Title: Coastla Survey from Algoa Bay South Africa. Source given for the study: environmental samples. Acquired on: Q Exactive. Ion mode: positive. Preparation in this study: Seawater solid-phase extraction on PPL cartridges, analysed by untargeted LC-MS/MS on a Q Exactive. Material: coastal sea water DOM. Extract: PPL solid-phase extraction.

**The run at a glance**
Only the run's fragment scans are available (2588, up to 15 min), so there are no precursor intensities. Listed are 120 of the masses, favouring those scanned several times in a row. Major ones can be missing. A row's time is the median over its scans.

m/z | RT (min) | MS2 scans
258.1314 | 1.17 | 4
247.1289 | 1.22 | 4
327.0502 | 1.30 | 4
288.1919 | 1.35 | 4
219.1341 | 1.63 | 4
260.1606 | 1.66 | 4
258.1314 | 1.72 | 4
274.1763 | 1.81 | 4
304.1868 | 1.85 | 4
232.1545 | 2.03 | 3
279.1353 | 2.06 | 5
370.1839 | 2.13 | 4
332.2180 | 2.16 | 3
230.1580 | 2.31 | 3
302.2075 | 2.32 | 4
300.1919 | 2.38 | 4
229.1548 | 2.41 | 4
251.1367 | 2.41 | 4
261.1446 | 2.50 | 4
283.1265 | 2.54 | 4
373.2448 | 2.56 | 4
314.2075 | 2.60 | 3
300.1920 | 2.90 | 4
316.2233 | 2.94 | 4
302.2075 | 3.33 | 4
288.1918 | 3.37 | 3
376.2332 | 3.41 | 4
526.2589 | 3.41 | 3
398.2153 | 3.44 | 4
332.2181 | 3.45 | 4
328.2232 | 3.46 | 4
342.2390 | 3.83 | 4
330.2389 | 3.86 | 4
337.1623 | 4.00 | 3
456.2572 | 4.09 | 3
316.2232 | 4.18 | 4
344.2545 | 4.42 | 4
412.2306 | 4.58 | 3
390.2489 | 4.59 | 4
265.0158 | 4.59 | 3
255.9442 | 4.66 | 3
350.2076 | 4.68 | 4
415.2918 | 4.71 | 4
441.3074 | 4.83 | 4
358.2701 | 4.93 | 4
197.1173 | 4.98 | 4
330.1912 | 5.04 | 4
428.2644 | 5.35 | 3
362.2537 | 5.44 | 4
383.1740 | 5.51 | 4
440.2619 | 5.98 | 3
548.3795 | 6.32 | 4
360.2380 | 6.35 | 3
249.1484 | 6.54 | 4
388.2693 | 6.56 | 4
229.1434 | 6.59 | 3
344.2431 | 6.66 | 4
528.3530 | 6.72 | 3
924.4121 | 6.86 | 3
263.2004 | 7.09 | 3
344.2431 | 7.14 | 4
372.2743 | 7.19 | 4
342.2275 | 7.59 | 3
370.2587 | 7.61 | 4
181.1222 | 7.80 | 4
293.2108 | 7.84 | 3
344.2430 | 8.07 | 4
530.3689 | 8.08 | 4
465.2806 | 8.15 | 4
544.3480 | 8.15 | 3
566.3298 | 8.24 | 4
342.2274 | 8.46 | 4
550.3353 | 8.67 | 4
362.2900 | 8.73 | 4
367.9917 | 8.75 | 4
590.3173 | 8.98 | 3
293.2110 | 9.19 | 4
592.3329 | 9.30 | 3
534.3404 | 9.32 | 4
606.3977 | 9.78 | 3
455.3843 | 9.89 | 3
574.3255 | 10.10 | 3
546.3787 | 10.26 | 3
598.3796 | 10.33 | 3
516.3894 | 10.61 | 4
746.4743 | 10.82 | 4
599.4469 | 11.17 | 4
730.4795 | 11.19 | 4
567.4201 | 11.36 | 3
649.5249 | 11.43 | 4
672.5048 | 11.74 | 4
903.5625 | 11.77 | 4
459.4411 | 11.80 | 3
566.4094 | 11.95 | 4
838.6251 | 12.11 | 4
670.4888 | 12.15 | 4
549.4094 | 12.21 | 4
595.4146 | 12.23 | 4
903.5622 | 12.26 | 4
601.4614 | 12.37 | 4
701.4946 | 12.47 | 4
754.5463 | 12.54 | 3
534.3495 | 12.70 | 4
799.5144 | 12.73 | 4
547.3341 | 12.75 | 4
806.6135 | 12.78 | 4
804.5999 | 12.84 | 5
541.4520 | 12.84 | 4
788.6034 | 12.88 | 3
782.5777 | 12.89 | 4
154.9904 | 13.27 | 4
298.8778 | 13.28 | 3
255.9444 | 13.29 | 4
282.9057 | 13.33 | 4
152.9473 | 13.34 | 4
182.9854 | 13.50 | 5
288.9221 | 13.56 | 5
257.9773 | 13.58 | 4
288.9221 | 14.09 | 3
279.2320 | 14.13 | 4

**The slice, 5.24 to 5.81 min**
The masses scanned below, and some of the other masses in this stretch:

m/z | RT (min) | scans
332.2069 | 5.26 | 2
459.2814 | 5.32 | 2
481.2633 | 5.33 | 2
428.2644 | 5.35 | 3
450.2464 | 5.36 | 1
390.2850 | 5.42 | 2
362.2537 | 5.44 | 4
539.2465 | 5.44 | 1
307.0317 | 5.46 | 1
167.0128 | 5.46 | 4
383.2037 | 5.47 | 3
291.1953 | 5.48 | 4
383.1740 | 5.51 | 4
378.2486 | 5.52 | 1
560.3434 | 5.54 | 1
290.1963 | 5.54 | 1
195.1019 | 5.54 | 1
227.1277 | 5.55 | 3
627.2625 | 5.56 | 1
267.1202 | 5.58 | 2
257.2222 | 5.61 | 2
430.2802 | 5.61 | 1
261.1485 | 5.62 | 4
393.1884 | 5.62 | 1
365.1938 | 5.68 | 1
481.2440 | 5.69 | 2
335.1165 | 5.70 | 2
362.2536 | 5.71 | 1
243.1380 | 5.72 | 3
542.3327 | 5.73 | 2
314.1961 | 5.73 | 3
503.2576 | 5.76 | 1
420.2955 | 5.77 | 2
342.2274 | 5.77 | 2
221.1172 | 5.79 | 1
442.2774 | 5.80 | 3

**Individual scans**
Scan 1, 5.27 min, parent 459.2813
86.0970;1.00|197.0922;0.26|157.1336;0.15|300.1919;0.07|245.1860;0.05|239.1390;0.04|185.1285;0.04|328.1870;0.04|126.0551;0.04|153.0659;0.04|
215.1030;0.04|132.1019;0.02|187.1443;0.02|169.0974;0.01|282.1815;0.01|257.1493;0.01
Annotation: Likely formula C21H38N4O7 ([M+H]+, ion C21H39N4O7+). Likely class: Carboxylic acids and derivatives.
Peak formulas, by exact mass: 328.1870 C15H26N3O5+; 300.1919 C14H26N3O4+; 245.1860 C12H25N2O3+; 239.1390 C12H19N2O3+; 197.0922 C9H13N2O3+; 185.1285 C9H17N2O2+; 157.1336 C8H17N2O+; 86.0970 C5H12N+

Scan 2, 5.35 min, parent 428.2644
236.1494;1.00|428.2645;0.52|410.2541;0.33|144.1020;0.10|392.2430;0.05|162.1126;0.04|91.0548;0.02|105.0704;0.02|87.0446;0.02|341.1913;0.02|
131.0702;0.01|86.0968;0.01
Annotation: Best ion formula, uncertain: C22H38NO7+.
Peak formulas, by exact mass: 428.2645 C22H38NO7+ (precursor); 410.2541 C22H36NO6+ (loss of H2O); 392.2430 C22H34NO5+ (loss of 2 H2O); 236.1494 C10H22NO5+; 144.1020 C7H14NO2+

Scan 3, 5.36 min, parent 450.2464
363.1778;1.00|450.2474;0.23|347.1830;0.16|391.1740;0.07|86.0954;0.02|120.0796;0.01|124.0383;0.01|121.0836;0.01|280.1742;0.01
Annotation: Ranked ion formulas (unconfirmed): C22H37NNaO7+ 0.38; C28H36NO2S+ 0.24.

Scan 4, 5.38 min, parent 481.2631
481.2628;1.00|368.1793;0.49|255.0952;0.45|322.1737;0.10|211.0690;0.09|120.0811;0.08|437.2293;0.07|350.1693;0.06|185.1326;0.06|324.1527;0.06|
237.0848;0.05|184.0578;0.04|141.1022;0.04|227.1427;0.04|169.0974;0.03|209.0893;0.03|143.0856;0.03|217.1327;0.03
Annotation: Appears at about the same time as scan 1, and the two masses fit one molecule, C21H38N4O7, as [M+H]+ there and [M+Na]+ here. That would make the ion C21H38N4NaO7+.
Peak formulas, by exact mass: 481.2628 C21H38N4NaO7+ (precursor); 368.1793 C15H27N3NaO6+; 350.1693 C15H25N3NaO5+; 324.1527 C13H23N3NaO5+; 322.1737 C14H25N3NaO4+; 255.0952 C9H16N2NaO5+; 237.0848 C9H14N2NaO4+; 227.1427 C16H19O+; 211.0690 C7H12N2NaO4+; 185.1326 C14H17+; 184.0578 C6H11NNaO4+; 169.0974 C8H13N2O2+; 143.0856 C11H11+; 141.1022 C7H13N2O+; 120.0811 C8H10N+

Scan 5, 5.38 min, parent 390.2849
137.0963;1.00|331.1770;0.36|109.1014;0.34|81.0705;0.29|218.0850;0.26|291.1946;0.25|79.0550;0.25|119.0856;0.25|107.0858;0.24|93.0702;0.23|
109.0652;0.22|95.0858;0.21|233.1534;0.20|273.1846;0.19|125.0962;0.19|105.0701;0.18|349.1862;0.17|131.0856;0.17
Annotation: Likely formula C20H36O6 ([M+NH4]+, ion C20H40NO6+).
Peak formulas, by exact mass: 273.1846 C18H25O2+; 137.0963 C9H13O+; 131.0856 C10H11+; 125.0962 C8H13O+; 119.0856 C9H11+; 109.1014 C8H13+; 109.0652 C7H9O+; 107.0858 C8H11+; 105.0701 C8H9+; 95.0858 C7H11+; 93.0702 C7H9+; 81.0705 C6H9+; 79.0550 C6H7+

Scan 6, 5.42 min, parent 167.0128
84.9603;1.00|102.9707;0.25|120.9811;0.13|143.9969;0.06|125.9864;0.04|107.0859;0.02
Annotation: Reads as inorganic or metal-containing ion.

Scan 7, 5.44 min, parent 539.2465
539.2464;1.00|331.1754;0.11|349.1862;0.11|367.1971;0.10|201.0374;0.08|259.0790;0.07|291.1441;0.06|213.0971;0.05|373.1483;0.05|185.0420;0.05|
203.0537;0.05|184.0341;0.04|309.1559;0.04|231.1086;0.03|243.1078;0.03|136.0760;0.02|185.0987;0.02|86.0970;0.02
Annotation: Low-mass fragments fit 136.0760 C8H10NO+, 86.0970 C5H12N+. Possible markers: 136.0760 (tyrosine immonium), 86.0970 (leucine or isoleucine immonium).

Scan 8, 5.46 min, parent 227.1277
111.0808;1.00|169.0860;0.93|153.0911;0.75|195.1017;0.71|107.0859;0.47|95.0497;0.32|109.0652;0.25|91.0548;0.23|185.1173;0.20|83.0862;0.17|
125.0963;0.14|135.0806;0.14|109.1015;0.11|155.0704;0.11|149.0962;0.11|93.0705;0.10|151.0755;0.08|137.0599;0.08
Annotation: Likely formula C12H18O4 ([M+H]+, ion C12H19O4+). Likely class: Keto acids and derivatives.
Peak formulas, by exact mass: 195.1017 C11H15O3+ (loss of CH4O); 185.1173 C10H17O3+ (loss of C2H2O); 169.0860 C9H13O3+ (loss of C3H6O); 155.0704 C8H11O3+ (loss of C4H8O); 153.0911 C9H13O2+ (loss of C3H6O2); 151.0755 C9H11O2+ (loss of C3H8O2); 149.0962 C10H13O+ (loss of C2H6O3); 137.0599 C8H9O2+ (loss of C4H10O2); 135.0806 C9H11O+ (loss of C3H8O3); 125.0963 C8H13O+; 111.0808 C7H11O+; 109.1015 C8H13+; 109.0652 C7H9O+; 107.0859 C8H11+; 95.0497 C6H7O+; 93.0705 C7H9+; 91.0548 C7H7+; 83.0862 C6H11+

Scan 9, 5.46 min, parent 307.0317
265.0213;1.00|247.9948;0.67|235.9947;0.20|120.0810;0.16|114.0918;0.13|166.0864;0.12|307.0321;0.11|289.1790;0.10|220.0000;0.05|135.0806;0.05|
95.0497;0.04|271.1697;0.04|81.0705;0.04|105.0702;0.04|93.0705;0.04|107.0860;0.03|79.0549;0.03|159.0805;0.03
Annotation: Best ion formula, uncertain: C12H11N4O2S2+.
Peak formulas, by exact mass: 307.0321 C12H11N4O2S2+ (precursor); 265.0213 C10H9N4OS2+ (loss of C2H2O); 247.9948 C10H6N3OS2+ (loss of C2H5NO); 235.9947 C9H6N3OS2+ (loss of C3H5NO); 220.0000 C9H6N3S2+ (loss of C3H5NO2); 95.0497 C6H7O+

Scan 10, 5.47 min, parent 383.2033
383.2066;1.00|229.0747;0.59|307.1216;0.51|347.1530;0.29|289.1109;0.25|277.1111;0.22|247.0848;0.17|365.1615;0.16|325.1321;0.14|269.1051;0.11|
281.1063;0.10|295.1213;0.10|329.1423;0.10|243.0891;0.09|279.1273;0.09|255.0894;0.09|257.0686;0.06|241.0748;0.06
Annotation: Best ion formula, uncertain: C18H32NaO7+. This ion alone may not settle the call. Some main peaks are unassigned, so the spectrum may be mixed.

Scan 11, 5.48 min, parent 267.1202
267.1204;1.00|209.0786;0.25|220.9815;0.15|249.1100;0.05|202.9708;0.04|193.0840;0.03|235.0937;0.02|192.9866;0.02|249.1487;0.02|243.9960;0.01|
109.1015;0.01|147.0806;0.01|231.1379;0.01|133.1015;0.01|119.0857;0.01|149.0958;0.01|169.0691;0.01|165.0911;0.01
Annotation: Best ion formula, uncertain: C12H20NaO5+.
Peak formulas, by exact mass: 267.1204 C12H20NaO5+ (precursor); 249.1100 C12H18NaO4+ (loss of H2O); 235.0937 C11H16NaO4+ (loss of CH4O); 209.0786 C9H14NaO4+ (loss of C3H6O); 193.0840 C9H14NaO3+ (loss of C3H6O2); 109.1015 C8H13+

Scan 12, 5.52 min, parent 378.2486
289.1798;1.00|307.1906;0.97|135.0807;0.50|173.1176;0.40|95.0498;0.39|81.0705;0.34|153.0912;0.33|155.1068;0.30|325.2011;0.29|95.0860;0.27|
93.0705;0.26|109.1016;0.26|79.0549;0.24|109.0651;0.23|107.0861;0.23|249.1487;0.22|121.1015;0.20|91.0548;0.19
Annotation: Likely formula C18H32O7 ([M+NH4]+, ion C18H36NO7+).
Peak formulas, by exact mass: 325.2011 C18H29O5+ (loss of 2 H2O + NH3); 307.1906 C18H27O4+; 289.1798 C18H25O3+; 249.1487 C15H21O3+; 173.1176 C9H17O3+; 155.1068 C9H15O2+; 153.0912 C9H13O2+; 135.0807 C9H11O+; 121.1015 C9H13+; 109.1016 C8H13+; 109.0651 C7H9O+; 107.0861 C8H11+; 95.0860 C7H11+; 95.0498 C6H7O+; 93.0705 C7H9+; 91.0548 C7H7+; 81.0705 C6H9+; 79.0549 C6H7+

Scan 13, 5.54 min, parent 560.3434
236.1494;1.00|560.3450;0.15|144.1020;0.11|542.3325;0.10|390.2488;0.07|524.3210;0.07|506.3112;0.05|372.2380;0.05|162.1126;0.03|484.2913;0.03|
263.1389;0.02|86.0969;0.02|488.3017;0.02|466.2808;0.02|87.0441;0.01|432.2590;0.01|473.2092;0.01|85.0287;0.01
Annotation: Best formula C28H49NO10 as [M+H]+; not identified further.
Peak formulas, by exact mass: 560.3450 C28H50NO10+ (precursor); 542.3325 C28H48NO9+ (loss of H2O); 524.3210 C28H46NO8+ (loss of 2 H2O); 506.3112 C28H44NO7+ (loss of 3 H2O); 390.2488 C19H36NO7+; 372.2380 C19H34NO6+; 236.1494 C10H22NO5+; 144.1020 C7H14NO2+

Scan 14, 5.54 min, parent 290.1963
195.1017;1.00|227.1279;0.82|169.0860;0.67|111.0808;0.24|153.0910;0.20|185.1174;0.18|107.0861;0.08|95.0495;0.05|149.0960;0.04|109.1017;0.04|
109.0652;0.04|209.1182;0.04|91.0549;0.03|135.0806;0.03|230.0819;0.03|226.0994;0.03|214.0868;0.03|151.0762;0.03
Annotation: Likely formula C14H24O5 ([M+NH4]+, ion C14H28NO5+).
Peak formulas, by exact mass: 227.1279 C12H19O4+; 195.1017 C11H15O3+; 185.1174 C10H17O3+; 153.0910 C9H13O2+; 149.0960 C10H13O+; 111.0808 C7H11O+; 109.1017 C8H13+; 109.0652 C7H9O+; 107.0861 C8H11+; 95.0495 C6H7O+

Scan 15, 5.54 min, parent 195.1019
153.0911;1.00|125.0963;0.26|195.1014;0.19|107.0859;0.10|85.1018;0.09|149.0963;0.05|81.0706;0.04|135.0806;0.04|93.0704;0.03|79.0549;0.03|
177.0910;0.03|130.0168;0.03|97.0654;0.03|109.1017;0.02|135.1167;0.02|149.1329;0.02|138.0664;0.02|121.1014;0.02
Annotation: Ion formula C11H15O3+; adduct and structure open.
Peak formulas, by exact mass: 195.1014 C11H15O3+ (precursor); 153.0911 C9H13O2+ (loss of C2H2O); 149.0963 C10H13O+ (loss of CH2O2); 135.0806 C9H11O+ (loss of C2H4O2); 125.0963 C8H13O+ (loss of C3H2O2); 107.0859 C8H11+ (loss of C3H4O3); 81.0706 C6H9+

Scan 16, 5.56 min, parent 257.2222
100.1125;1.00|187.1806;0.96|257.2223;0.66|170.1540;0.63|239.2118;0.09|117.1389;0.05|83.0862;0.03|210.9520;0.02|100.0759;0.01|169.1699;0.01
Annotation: Likely formula C14H28N2O2 ([M+H]+, ion C14H29N2O2+).
Peak formulas, by exact mass: 257.2223 C14H29N2O2+ (precursor); 239.2118 C14H27N2O+ (loss of H2O); 187.1806 C10H23N2O+ (loss of C4H6O); 170.1540 C10H20NO+ (loss of C4H9NO); 117.1389 C6H17N2+; 100.1125 C6H14N+

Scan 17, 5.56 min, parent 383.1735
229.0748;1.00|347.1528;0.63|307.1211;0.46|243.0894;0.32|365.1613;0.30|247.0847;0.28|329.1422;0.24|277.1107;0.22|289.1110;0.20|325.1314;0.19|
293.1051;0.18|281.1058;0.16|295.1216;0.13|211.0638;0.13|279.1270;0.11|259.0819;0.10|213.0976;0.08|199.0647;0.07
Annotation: Neutral losses: 2 H2O to 347.1528, 3 H2O to 329.1422. Ranked ion formulas (unconfirmed): C19H28ClN2O4+ 0.08.

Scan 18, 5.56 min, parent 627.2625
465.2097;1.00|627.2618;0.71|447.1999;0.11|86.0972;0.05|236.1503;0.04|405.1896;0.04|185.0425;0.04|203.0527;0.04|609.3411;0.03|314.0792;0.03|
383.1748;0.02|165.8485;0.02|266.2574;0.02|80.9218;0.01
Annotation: Best ion formula, uncertain: C28H44NaO14+.
Peak formulas, by exact mass: 627.2618 C28H44NaO14+ (precursor); 465.2097 C22H34NaO9+; 447.1999 C22H32NaO8+; 405.1896 C20H30NaO7+; 185.0425 C6H10NaO5+

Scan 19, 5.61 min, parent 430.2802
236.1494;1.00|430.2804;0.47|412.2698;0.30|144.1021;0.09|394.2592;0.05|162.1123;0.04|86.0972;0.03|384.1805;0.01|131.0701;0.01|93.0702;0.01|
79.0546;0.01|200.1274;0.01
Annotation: Likely formula C22H39NO7 ([M+H]+, ion C22H40NO7+).
Peak formulas, by exact mass: 430.2804 C22H40NO7+ (precursor); 412.2698 C22H38NO6+ (loss of H2O); 394.2592 C22H36NO5+ (loss of 2 H2O); 236.1494 C10H22NO5+; 144.1021 C7H14NO2+

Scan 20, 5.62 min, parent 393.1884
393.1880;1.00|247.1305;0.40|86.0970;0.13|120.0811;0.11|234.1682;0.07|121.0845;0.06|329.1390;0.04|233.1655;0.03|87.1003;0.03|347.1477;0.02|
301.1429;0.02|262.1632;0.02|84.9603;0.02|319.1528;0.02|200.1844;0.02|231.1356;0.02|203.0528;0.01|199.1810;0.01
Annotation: Neutral losses: C6H10O4 to 247.1305. Low-mass fragments fit 120.0811 C8H10N+, 86.0970 C5H12N+. Possible markers: 120.0811 (phenylalanine immonium), 86.0970 (leucine or isoleucine immonium).

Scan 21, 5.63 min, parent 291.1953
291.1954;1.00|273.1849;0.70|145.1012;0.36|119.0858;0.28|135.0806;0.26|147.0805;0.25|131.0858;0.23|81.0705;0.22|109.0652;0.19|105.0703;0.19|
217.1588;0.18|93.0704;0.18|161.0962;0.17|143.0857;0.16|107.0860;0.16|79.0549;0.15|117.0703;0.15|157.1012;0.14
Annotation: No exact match. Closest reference: FA 18:2;O3 ([M+H-2H2O]+ 293.2111), shifted by -2.0157 (-H2). (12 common, 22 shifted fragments) Ion formula C18H27O3+. The formula is firmer than the structure.
Peak formulas, by exact mass: 291.1954 C18H27O3+ (precursor); 273.1849 C18H25O2+ (loss of H2O); 161.0962 C11H13O+; 157.1012 C12H13+; 147.0805 C10H11O+; 145.1012 C11H13+; 143.0857 C11H11+; 135.0806 C9H11O+; 131.0858 C10H11+; 119.0858 C9H11+; 117.0703 C9H9+; 109.0652 C7H9O+; 107.0860 C8H11+; 105.0703 C8H9+; 93.0704 C7H9+; 81.0705 C6H9+; 79.0549 C6H7+

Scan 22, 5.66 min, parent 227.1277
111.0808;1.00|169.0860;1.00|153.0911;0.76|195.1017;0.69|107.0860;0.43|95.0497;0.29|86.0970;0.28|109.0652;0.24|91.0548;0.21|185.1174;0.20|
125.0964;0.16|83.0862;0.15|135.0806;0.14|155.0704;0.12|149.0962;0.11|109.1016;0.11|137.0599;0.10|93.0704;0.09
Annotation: Precursor ion composition C12H19O4+; no structure assigned.
Peak formulas, by exact mass: 195.1017 C11H15O3+ (loss of CH4O); 185.1174 C10H17O3+ (loss of C2H2O); 169.0860 C9H13O3+ (loss of C3H6O); 155.0704 C8H11O3+ (loss of C4H8O); 153.0911 C9H13O2+ (loss of C3H6O2); 149.0962 C10H13O+ (loss of C2H6O3); 137.0599 C8H9O2+ (loss of C4H10O2); 135.0806 C9H11O+ (loss of C3H8O3); 125.0964 C8H13O+; 111.0808 C7H11O+; 109.1016 C8H13+; 109.0652 C7H9O+; 107.0860 C8H11+; 95.0497 C6H7O+; 93.0704 C7H9+; 91.0548 C7H7+; 83.0862 C6H11+

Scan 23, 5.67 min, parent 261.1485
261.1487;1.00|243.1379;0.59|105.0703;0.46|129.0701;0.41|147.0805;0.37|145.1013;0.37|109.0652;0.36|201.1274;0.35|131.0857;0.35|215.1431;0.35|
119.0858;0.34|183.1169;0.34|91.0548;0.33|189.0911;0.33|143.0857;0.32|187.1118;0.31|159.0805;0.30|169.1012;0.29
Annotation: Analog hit: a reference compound | CCCCC=CC=CC1=C(C=CCCCCC(=O)O)CCC1=O | [M+H]+ | delta -56.0626 | -C4H8. (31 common, 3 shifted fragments) Likely C16H20O3, observed as [M+H]+. Treat the relationship as a lead only.
Peak formulas, by exact mass: 261.1487 C16H21O3+ (precursor); 243.1379 C16H19O2+ (loss of H2O); 215.1431 C15H19O+ (loss of CH2O2); 201.1274 C14H17O+ (loss of C2H4O2); 187.1118 C13H15O+ (loss of C3H6O2); 183.1169 C14H15+ (loss of C2H6O3); 169.1012 C13H13+ (loss of C3H8O3); 159.0805 C11H11O+; 147.0805 C10H11O+; 145.1013 C11H13+; 143.0857 C11H11+; 131.0857 C10H11+; 129.0701 C10H9+; 119.0858 C9H11+; 105.0703 C8H9+; 91.0548 C7H7+

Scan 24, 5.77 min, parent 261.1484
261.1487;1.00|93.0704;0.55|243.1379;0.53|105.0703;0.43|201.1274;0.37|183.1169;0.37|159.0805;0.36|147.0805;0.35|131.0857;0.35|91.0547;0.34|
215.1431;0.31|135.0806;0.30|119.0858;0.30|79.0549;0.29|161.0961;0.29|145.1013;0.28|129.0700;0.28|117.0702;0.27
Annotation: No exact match. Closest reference: a known compound, CCCCC=CC=CC1=C(C=CCCCCC(=O)O)CCC1=O ([M+H]+ 317.2111), shifted by -56.0626 (-C4H8). 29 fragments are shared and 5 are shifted. Ion C16H21O3+, neutral C16H20O3. Treat the relationship as a lead only.
Peak formulas, by exact mass: 261.1487 C16H21O3+ (precursor); 243.1379 C16H19O2+ (loss of H2O); 215.1431 C15H19O+ (loss of CH2O2); 201.1274 C14H17O+ (loss of C2H4O2); 183.1169 C14H15+ (loss of C2H6O3); 161.0961 C11H13O+; 159.0805 C11H11O+; 147.0805 C10H11O+; 145.1013 C11H13+; 135.0806 C9H11O+; 131.0857 C10H11+; 129.0700 C10H9+; 119.0858 C9H11+; 117.0702 C9H9+; 105.0703 C8H9+; 93.0704 C7H9+; 91.0547 C7H7+; 79.0549 C6H7+

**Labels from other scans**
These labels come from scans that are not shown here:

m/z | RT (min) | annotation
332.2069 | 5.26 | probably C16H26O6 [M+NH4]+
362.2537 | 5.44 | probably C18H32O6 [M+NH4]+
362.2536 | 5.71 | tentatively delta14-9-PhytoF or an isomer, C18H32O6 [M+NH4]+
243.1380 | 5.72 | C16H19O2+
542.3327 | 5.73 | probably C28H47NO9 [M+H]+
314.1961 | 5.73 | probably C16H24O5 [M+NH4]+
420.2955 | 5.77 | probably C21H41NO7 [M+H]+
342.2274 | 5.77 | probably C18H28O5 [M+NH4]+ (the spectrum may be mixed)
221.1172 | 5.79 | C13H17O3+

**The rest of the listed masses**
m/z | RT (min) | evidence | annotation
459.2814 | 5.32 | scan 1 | probably C21H38N4O7 [M+H]+
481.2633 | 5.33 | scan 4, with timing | probably [M+Na]+ of the molecule that gives 459.2814 (C21H38N4O7)
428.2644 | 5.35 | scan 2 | tentatively C22H38NO7+
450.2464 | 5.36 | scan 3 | unassigned
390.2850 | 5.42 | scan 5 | probably C20H36O6 [M+NH4]+
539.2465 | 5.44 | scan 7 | unassigned
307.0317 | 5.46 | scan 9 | tentatively C12H11N4O2S2+
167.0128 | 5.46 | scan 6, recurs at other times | probably an inorganic or metal-containing ion (perhaps background, or a peak's tail)
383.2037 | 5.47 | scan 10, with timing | probably [M+Na]+ of the molecule that gives 378.2486 (C18H32O7)
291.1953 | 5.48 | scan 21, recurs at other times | C18H27O3+ (perhaps background, or a peak's tail)
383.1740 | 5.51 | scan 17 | unassigned
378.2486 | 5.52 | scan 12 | probably C18H32O7 [M+NH4]+
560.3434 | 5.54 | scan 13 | probably C28H49NO10 [M+H]+
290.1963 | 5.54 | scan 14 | probably C14H24O5 [M+NH4]+
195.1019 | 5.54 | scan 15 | C11H15O3+
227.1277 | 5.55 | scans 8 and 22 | probably C12H18O4 [M+H]+
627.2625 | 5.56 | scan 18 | tentatively C28H44NaO14+
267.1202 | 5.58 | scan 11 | tentatively C12H20NaO5+
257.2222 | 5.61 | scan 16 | probably C14H28N2O2 [M+H]+
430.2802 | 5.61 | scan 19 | probably C22H39NO7 [M+H]+
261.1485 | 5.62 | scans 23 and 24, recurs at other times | probably C16H20O3 [M+H]+ (perhaps background, or a peak's tail)
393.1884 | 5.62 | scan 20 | unassigned
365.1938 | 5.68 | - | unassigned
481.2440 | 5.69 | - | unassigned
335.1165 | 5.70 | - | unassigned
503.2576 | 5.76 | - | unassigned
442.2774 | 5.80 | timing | probably [M+Na]+ of the molecule that gives 420.2955 (C21H41NO7)

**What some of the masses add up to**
- At 5.32 min, 2 masses probably come from one molecule, C21H38N4O7: 459.2814 [M+H]+ and 481.2633 [M+Na]+.
- At 5.52 min, 2 masses probably come from one molecule, C18H32O7: 378.2486 [M+NH4]+ and 383.2037 [M+Na]+.
- At 5.77 min, 2 masses probably come from one molecule, C21H41NO7: 420.2955 [M+H]+ and 442.2774 [M+Na]+.